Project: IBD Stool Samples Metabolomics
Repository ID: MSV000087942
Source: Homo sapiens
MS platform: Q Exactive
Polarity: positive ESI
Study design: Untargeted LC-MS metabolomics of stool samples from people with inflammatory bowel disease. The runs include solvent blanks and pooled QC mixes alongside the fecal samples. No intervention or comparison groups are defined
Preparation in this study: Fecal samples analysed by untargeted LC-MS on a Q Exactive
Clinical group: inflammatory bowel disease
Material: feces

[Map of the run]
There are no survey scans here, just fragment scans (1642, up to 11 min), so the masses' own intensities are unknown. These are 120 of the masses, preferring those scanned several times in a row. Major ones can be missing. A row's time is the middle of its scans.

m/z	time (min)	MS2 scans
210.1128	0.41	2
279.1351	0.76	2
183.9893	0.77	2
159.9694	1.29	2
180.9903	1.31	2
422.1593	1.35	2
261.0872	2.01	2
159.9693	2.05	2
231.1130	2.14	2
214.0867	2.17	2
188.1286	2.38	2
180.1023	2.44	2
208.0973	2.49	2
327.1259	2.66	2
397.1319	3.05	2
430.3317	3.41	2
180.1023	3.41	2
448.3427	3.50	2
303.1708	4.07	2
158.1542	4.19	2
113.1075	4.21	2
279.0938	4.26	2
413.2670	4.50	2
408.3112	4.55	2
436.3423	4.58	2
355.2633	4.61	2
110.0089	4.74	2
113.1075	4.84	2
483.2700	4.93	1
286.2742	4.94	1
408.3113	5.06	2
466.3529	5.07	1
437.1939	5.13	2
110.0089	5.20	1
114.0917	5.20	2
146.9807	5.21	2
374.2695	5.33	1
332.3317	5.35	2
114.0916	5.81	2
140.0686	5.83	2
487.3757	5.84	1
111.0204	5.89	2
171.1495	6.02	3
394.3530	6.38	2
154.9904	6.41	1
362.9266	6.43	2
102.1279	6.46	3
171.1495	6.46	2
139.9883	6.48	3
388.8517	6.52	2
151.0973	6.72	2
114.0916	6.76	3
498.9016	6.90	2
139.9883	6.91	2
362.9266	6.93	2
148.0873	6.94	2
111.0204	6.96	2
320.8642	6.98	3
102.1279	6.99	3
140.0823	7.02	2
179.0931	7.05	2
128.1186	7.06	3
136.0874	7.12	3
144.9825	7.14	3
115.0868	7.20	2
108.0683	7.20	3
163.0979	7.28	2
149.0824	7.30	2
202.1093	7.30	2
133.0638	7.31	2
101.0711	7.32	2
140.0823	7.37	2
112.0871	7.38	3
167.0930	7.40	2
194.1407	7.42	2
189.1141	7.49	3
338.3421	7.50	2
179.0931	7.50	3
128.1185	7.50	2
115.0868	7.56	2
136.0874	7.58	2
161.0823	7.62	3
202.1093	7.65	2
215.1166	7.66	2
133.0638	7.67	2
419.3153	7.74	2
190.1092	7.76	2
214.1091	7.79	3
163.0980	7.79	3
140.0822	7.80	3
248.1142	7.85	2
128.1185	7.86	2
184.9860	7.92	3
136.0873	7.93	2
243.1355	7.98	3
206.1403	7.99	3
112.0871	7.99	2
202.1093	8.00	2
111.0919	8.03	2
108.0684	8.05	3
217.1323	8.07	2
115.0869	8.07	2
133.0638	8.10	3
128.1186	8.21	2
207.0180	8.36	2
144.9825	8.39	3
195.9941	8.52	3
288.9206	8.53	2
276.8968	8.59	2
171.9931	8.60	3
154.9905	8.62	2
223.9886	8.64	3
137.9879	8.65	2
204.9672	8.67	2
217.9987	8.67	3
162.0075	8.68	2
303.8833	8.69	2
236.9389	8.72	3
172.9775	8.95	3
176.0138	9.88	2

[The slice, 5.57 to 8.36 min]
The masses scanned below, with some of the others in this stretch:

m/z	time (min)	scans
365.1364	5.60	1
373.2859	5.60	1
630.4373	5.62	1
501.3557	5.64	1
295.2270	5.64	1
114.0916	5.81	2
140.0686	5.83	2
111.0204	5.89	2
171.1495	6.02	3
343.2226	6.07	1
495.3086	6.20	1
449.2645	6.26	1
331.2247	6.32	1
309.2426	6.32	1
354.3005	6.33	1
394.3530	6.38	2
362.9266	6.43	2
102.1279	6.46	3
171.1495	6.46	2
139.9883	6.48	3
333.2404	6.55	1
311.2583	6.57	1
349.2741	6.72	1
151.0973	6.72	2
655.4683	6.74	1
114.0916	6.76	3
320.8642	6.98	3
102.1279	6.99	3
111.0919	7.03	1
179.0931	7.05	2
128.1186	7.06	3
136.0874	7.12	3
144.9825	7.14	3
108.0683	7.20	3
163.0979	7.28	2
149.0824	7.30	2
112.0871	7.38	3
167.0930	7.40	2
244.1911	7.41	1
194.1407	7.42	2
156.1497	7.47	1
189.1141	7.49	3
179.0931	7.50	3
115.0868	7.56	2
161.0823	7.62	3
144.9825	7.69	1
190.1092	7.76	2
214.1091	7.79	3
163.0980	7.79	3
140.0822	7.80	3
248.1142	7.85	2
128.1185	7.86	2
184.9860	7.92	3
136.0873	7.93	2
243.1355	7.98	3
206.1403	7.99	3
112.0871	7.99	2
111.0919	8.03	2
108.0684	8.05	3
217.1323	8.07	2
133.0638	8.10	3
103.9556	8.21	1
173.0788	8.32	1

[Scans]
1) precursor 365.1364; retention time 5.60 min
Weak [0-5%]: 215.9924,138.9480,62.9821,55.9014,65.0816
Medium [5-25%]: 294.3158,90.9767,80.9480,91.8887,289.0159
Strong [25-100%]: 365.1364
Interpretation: The ion is C20H22NaO5+. Another ion of the same compound would help confirm this.

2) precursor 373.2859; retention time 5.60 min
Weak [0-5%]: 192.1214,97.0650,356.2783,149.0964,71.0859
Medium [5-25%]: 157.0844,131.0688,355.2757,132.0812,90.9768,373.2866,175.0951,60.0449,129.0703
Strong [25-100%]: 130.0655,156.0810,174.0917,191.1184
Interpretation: Likely formula C23H36N2O2 ([M+H]+, ion C23H37N2O2+). Estimated probability 0.90. Class: Indoles and derivatives.
Candidates for C23H36N2O2 [M+H]+, with the chance of each: 0.21 CCCCCCCCCCCC(=O)NC(CO)Cc1c[nH]c2ccccc12 (in silico); 0.79 not listed
Assigned peaks: 373.2866: C23H37N2O2+ precursor; 355.2757: C23H35N2O+ (H2O lost); 191.1184: C11H15N2O+; 174.0917: C11H12NO+; 156.0810: C11H10N+; 132.0812: C9H10N+; 130.0655: C9H8N+; 129.0703: C10H9+; 60.0449: C2H6NO+

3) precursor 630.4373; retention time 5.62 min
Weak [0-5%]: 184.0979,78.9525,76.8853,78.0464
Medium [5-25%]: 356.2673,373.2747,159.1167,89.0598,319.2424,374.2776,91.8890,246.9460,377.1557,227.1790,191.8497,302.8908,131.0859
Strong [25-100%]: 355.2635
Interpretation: Small ions: 159.1167 C12H15+, 131.0859 C10H11+, 89.0598 C4H9O2+.

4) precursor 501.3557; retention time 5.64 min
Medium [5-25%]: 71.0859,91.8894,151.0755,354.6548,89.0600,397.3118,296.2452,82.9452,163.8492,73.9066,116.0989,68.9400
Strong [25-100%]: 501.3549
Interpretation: The ion is C29H50NaO5+. Another ion of the same compound would help confirm this.

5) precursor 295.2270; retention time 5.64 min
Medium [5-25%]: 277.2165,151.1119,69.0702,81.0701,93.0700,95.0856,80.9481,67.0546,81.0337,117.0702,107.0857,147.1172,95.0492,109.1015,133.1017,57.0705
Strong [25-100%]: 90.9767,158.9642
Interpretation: Likely formula C18H30O3 ([M+H]+, ion C18H31O3+). Some main peaks are unassigned, so the spectrum may be mixed.

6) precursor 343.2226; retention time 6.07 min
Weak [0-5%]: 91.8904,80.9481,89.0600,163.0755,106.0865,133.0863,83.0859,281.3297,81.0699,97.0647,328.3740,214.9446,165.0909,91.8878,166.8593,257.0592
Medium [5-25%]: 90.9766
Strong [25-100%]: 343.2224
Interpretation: Small ions: 133.0863 C6H13O3+, 106.0865 C4H12NO2+, 97.0647 C6H9O+, 89.0600 C4H9O2+, 83.0859 C6H11+, 81.0699 C6H9+.

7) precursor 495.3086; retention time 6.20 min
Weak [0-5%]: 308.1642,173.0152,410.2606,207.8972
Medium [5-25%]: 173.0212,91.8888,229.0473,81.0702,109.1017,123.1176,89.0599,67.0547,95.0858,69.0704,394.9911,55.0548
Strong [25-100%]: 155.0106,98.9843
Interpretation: Likely formula C24H47O8P ([M+H]+, ion C24H48O8P+). Estimated probability 0.97.
Assigned peaks: 229.0473: C6H14O7P+; 173.0212: C3H10O6P+; 155.0106: C3H8O5P+; 123.1176: C9H15+; 109.1017: C8H13+; 98.9843: H4O4P+; 95.0858: C7H11+; 89.0599: C4H9O2+; 81.0702: C6H9+; 69.0704: C5H9+; 67.0547: C5H7+; 55.0548: C4H7+

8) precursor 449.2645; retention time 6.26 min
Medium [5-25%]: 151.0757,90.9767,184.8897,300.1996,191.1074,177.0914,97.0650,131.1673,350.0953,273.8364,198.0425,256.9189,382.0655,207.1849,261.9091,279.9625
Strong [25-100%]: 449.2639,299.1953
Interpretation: Small ions: 151.0757 C9H11O2+, 97.0650 C6H9O+.

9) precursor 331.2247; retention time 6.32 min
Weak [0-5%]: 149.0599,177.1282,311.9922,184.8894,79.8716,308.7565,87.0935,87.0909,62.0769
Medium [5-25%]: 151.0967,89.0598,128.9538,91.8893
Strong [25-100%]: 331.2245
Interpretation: The ion is C19H32NaO3+. Another ion of the same compound would help confirm this.

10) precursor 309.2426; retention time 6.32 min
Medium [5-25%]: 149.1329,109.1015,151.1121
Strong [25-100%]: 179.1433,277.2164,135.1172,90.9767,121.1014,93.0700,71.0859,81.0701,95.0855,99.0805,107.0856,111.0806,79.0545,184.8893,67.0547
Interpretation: Tentatively the lipid FA 18:3;O methyl ester (C19H32O3, [M+H]+). Estimated probability 0.63.
Assigned peaks: 277.2164: C18H29O2+ (CH4O lost); 179.1433: C12H19O+; 151.1121: C10H15O+; 149.1329: C11H17+; 135.1172: C10H15+; 121.1014: C9H13+; 111.0806: C7H11O+; 109.1015: C8H13+; 107.0856: C8H11+; 99.0805: C6H11O+; 95.0855: C7H11+; 93.0700: C7H9+; 81.0701: C6H9+; 79.0545: C6H7+; 71.0859: C5H11+; 67.0547: C5H7+

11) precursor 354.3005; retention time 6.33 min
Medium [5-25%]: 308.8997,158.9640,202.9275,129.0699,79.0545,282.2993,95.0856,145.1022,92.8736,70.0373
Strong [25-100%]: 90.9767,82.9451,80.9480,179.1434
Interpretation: The ion is C21H40NO3+. A better scan would help confirm this. Some main peaks are unassigned, so the spectrum may be mixed.

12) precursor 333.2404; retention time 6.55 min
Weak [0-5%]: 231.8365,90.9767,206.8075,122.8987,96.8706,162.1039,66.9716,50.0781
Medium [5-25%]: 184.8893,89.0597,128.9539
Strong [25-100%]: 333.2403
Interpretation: The ion is C19H34NaO3+. Another ion of the same compound would help confirm this.

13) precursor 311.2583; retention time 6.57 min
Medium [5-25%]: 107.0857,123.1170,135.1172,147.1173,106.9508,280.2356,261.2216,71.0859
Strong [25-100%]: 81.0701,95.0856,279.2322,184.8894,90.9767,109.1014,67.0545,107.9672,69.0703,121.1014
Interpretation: Tentatively the lipid FA 18:2;O methyl ester (C19H34O3, [M+H]+). Estimated probability 0.75.
Assigned peaks: 279.2322: C18H31O2+ (CH4O lost); 261.2216: C18H29O+; 147.1173: C11H15+; 135.1172: C10H15+; 123.1170: C9H15+; 121.1014: C9H13+; 109.1014: C8H13+; 107.0857: C8H11+; 95.0856: C7H11+; 81.0701: C6H9+; 71.0859: C5H11+; 69.0703: C5H9+; 67.0545: C5H7+

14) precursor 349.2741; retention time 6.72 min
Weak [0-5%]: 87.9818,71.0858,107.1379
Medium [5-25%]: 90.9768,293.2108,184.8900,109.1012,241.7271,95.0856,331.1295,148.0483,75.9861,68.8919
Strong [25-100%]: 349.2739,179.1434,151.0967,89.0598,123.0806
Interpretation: Likely formula C22H36O3 ([M+H]+, ion C22H37O3+). A better scan would help confirm this. Estimated probability 0.79.
Candidates for C22H36O3 [M+H]+, with the chance of each: 0.26 12,15-Epoxy-13,14-dimethyleicosa-10,12,14-trienoic acid, CCCCCc1oc(C=CCCCCCCCCC(=O)O)c(C)c1C; 0.74 not listed
Assigned peaks: 349.2739: C22H37O3+ precursor; 293.2108: C18H29O3+ (C4H8 lost); 179.1434: C12H19O+; 123.0806: C8H11O+; 109.1012: C8H13+; 95.0856: C7H11+; 71.0858: C5H11+

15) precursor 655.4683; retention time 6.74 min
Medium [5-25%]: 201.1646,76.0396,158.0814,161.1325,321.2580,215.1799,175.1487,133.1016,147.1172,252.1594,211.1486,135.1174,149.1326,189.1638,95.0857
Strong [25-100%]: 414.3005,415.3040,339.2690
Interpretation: Likely formula C39H59NO6 ([M+NH4]+, ion C39H63N2O6+). Estimated probability 0.78. Class: Steroids and steroid derivatives.
Candidates for C39H59NO6 [M+NH4]+, with the chance of each: 0.10 CC(C)Cc1ccc(C(C)C(=O)OC2CCC3(C)C(C2)CC(O)C2C3CCC3(C)C(C(C)CCC(=O)NCC(=O)O)CCC23)cc1 (in silico); 0.04 CC(C)Cc1ccc(C(C)C(=O)OC2CC3CC(O)CCC3(C)C3CCC4(C)C(C(C)CCC(=O)NCC(=O)O)CCC4C23)cc1 (in silico); 0.86 not listed
Assigned peaks: 414.3005: C26H40NO3+; 339.2690: C24H35O+; 321.2580: C24H33+; 252.1594: C14H22NO3+; 215.1799: C16H23+; 211.1486: C16H19+; 201.1646: C15H21+; 189.1638: C14H21+; 175.1487: C13H19+; 161.1325: C12H17+; 158.0814: C7H12NO3+; 149.1326: C11H17+; 147.1172: C11H15+; 135.1174: C10H15+; 133.1016: C10H13+; 95.0857: C7H11+; 76.0396: C2H6NO2+

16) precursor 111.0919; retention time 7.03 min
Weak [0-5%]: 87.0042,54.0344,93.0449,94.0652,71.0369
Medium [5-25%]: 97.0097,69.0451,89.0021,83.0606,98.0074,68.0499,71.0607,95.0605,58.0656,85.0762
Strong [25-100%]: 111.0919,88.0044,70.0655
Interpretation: The ion is C6H11N2+. Estimated probability 1.00.
Assigned peaks: 111.0919: C6H11N2+ precursor; 95.0605: C5H7N2+ (CH4 lost); 94.0652: C6H8N+ (NH3 lost); 85.0762: C4H9N2+ (C2H2 lost); 83.0606: C4H7N2+ (C2H4 lost); 71.0607: C3H7N2+ (C3H4 lost); 70.0655: C4H8N+ (C2H3N lost); 69.0451: C3H5N2+ (C3H6 lost); 68.0499: C4H6N+ (C2H5N lost); 58.0656: C3H8N+ (C3H3N lost); 54.0344: C3H4N+ (C3H7N lost)

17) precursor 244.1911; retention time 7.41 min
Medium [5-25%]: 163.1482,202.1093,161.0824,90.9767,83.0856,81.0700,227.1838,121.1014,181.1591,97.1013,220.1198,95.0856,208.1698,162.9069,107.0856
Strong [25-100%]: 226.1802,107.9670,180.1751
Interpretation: Likely formula C13H25NO3 ([M+H]+, ion C13H26NO3+). Estimated probability 0.90. Class: Fatty Acyls. A better scan would help confirm this.
Candidates for C13H25NO3 [M+H]+, with the chance of each: 0.12 13-amino-13-oxotridecanoic acid, NC(=O)CCCCCCCCCCCC(=O)O (in silico); 0.04 N-Undecanoylglycine, CCCCCCCCCCC(=O)NCC(=O)O; 0.84 not listed
Assigned peaks: 226.1802: C13H24NO2+ (H2O lost); 208.1698: C13H22NO+ (2 H2O lost); 181.1591: C12H21O+ (CH5NO2 lost); 180.1751: C12H22N+ (CH2O2 + H2O lost); 163.1482: C12H19+; 121.1014: C9H13+; 107.0856: C8H11+; 97.1013: C7H13+; 95.0856: C7H11+; 83.0856: C6H11+; 81.0700: C6H9+

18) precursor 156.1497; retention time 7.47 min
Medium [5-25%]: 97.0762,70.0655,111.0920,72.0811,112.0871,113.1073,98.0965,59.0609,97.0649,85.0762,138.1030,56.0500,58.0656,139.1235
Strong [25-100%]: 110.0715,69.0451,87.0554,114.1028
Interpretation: Likely formula C8H17N3 ([M+H]+, ion C8H18N3+). Estimated probability 0.85.
Assigned peaks: 139.1235: C8H15N2+ (NH3 lost); 114.1028: C5H12N3+ (C3H6 lost); 113.1073: C6H13N2+ (C2H5N lost); 112.0871: C5H10N3+ (C3H8 lost); 111.0920: C6H11N2+ (C2H7N lost); 98.0965: C6H12N+ (C2H6N2 lost); 97.0762: C5H9N2+ (C3H9N lost); 85.0762: C4H9N2+ (C4H9N lost); 72.0811: C4H10N+ (C4H8N2 lost); 70.0655: C4H8N+ (C4H10N2 lost); 69.0451: C3H5N2+ (C5H13N lost); 59.0609: C2H7N2+ (C6H11N lost); 58.0656: C3H8N+ (C5H10N2 lost); 56.0500: C3H6N+

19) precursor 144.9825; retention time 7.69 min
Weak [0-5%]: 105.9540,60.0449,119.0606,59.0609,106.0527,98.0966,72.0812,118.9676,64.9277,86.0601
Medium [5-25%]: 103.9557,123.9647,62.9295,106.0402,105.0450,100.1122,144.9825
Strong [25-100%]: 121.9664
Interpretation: Reads as inorganic or metal-containing ion. Estimated probability 0.80.

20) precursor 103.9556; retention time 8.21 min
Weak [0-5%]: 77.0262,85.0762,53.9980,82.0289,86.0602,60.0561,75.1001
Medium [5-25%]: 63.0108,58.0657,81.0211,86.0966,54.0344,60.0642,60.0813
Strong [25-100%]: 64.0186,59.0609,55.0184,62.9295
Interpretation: No confident match or formula.

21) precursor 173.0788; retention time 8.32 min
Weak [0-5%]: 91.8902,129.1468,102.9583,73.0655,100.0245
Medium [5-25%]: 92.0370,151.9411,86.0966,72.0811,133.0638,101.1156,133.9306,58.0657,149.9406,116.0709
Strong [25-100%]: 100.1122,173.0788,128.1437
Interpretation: Small ions: 116.0709 C5H10NO2+.

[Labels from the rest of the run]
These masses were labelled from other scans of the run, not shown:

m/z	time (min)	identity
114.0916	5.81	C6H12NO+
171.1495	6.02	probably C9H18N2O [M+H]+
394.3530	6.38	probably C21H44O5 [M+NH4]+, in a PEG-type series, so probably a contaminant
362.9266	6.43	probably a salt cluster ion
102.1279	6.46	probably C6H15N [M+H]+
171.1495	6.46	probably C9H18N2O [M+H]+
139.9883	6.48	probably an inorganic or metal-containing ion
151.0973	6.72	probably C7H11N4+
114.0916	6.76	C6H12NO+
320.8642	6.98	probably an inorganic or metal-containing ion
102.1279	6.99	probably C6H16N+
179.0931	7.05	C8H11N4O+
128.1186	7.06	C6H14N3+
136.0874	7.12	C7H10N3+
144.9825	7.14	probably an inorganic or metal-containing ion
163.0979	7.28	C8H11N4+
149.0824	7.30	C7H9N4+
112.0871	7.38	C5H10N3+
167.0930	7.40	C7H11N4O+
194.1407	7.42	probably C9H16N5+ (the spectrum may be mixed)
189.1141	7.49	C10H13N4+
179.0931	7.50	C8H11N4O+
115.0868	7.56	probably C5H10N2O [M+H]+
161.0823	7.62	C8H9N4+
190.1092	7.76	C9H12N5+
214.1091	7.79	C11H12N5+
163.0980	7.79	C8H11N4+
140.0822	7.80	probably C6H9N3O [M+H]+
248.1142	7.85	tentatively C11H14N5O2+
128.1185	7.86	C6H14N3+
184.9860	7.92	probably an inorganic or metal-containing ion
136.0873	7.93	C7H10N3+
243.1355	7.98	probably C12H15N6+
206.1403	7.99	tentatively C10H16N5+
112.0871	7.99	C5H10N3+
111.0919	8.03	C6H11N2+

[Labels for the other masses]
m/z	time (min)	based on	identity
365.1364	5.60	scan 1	probably C20H22NaO5+
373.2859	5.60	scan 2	probably C23H36N2O2 [M+H]+
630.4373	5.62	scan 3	unlabelled
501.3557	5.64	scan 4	probably C29H50NaO5+
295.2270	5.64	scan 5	probably C18H30O3 [M+H]+ (the spectrum may be mixed)
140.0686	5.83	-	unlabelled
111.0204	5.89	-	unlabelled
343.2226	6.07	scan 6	unlabelled
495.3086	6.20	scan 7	probably C24H47O8P [M+H]+
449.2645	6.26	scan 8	unlabelled
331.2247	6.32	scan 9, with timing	probably [M+Na]+ of the molecule that gives 309.2426 (tentatively FA 18:3;O methyl ester)
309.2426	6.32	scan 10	tentatively FA 18:3;O methyl ester, C19H32O3 [M+H]+
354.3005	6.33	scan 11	probably C21H40NO3+ (the spectrum may be mixed)
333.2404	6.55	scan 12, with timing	probably [M+Na]+ of the molecule that gives 311.2583 (tentatively FA 18:2;O methyl ester)
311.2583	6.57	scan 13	tentatively FA 18:2;O methyl ester, C19H34O3 [M+H]+
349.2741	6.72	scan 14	probably C22H36O3 [M+H]+
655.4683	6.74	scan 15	probably C39H59NO6 [M+NH4]+
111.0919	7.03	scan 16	C6H11N2+
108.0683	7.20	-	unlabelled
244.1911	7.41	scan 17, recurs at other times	probably C13H25NO3 [M+H]+ (perhaps background, or a peak's tail)
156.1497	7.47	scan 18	probably C8H17N3 [M+H]+
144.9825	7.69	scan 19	probably an inorganic or metal-containing ion
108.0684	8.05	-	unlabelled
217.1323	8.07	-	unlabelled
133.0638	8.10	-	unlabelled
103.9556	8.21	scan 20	unlabelled
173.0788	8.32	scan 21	unlabelled

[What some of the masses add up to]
- At 6.32 min, 2 masses probably come from one molecule, tentatively FA 18:3;O methyl ester (C19H32O3): 309.2426 [M+H]+ and 331.2247 [M+Na]+.
- At 6.57 min, 2 masses probably come from one molecule, tentatively FA 18:2;O methyl ester (C19H34O3): 311.2583 [M+H]+ and 333.2404 [M+Na]+.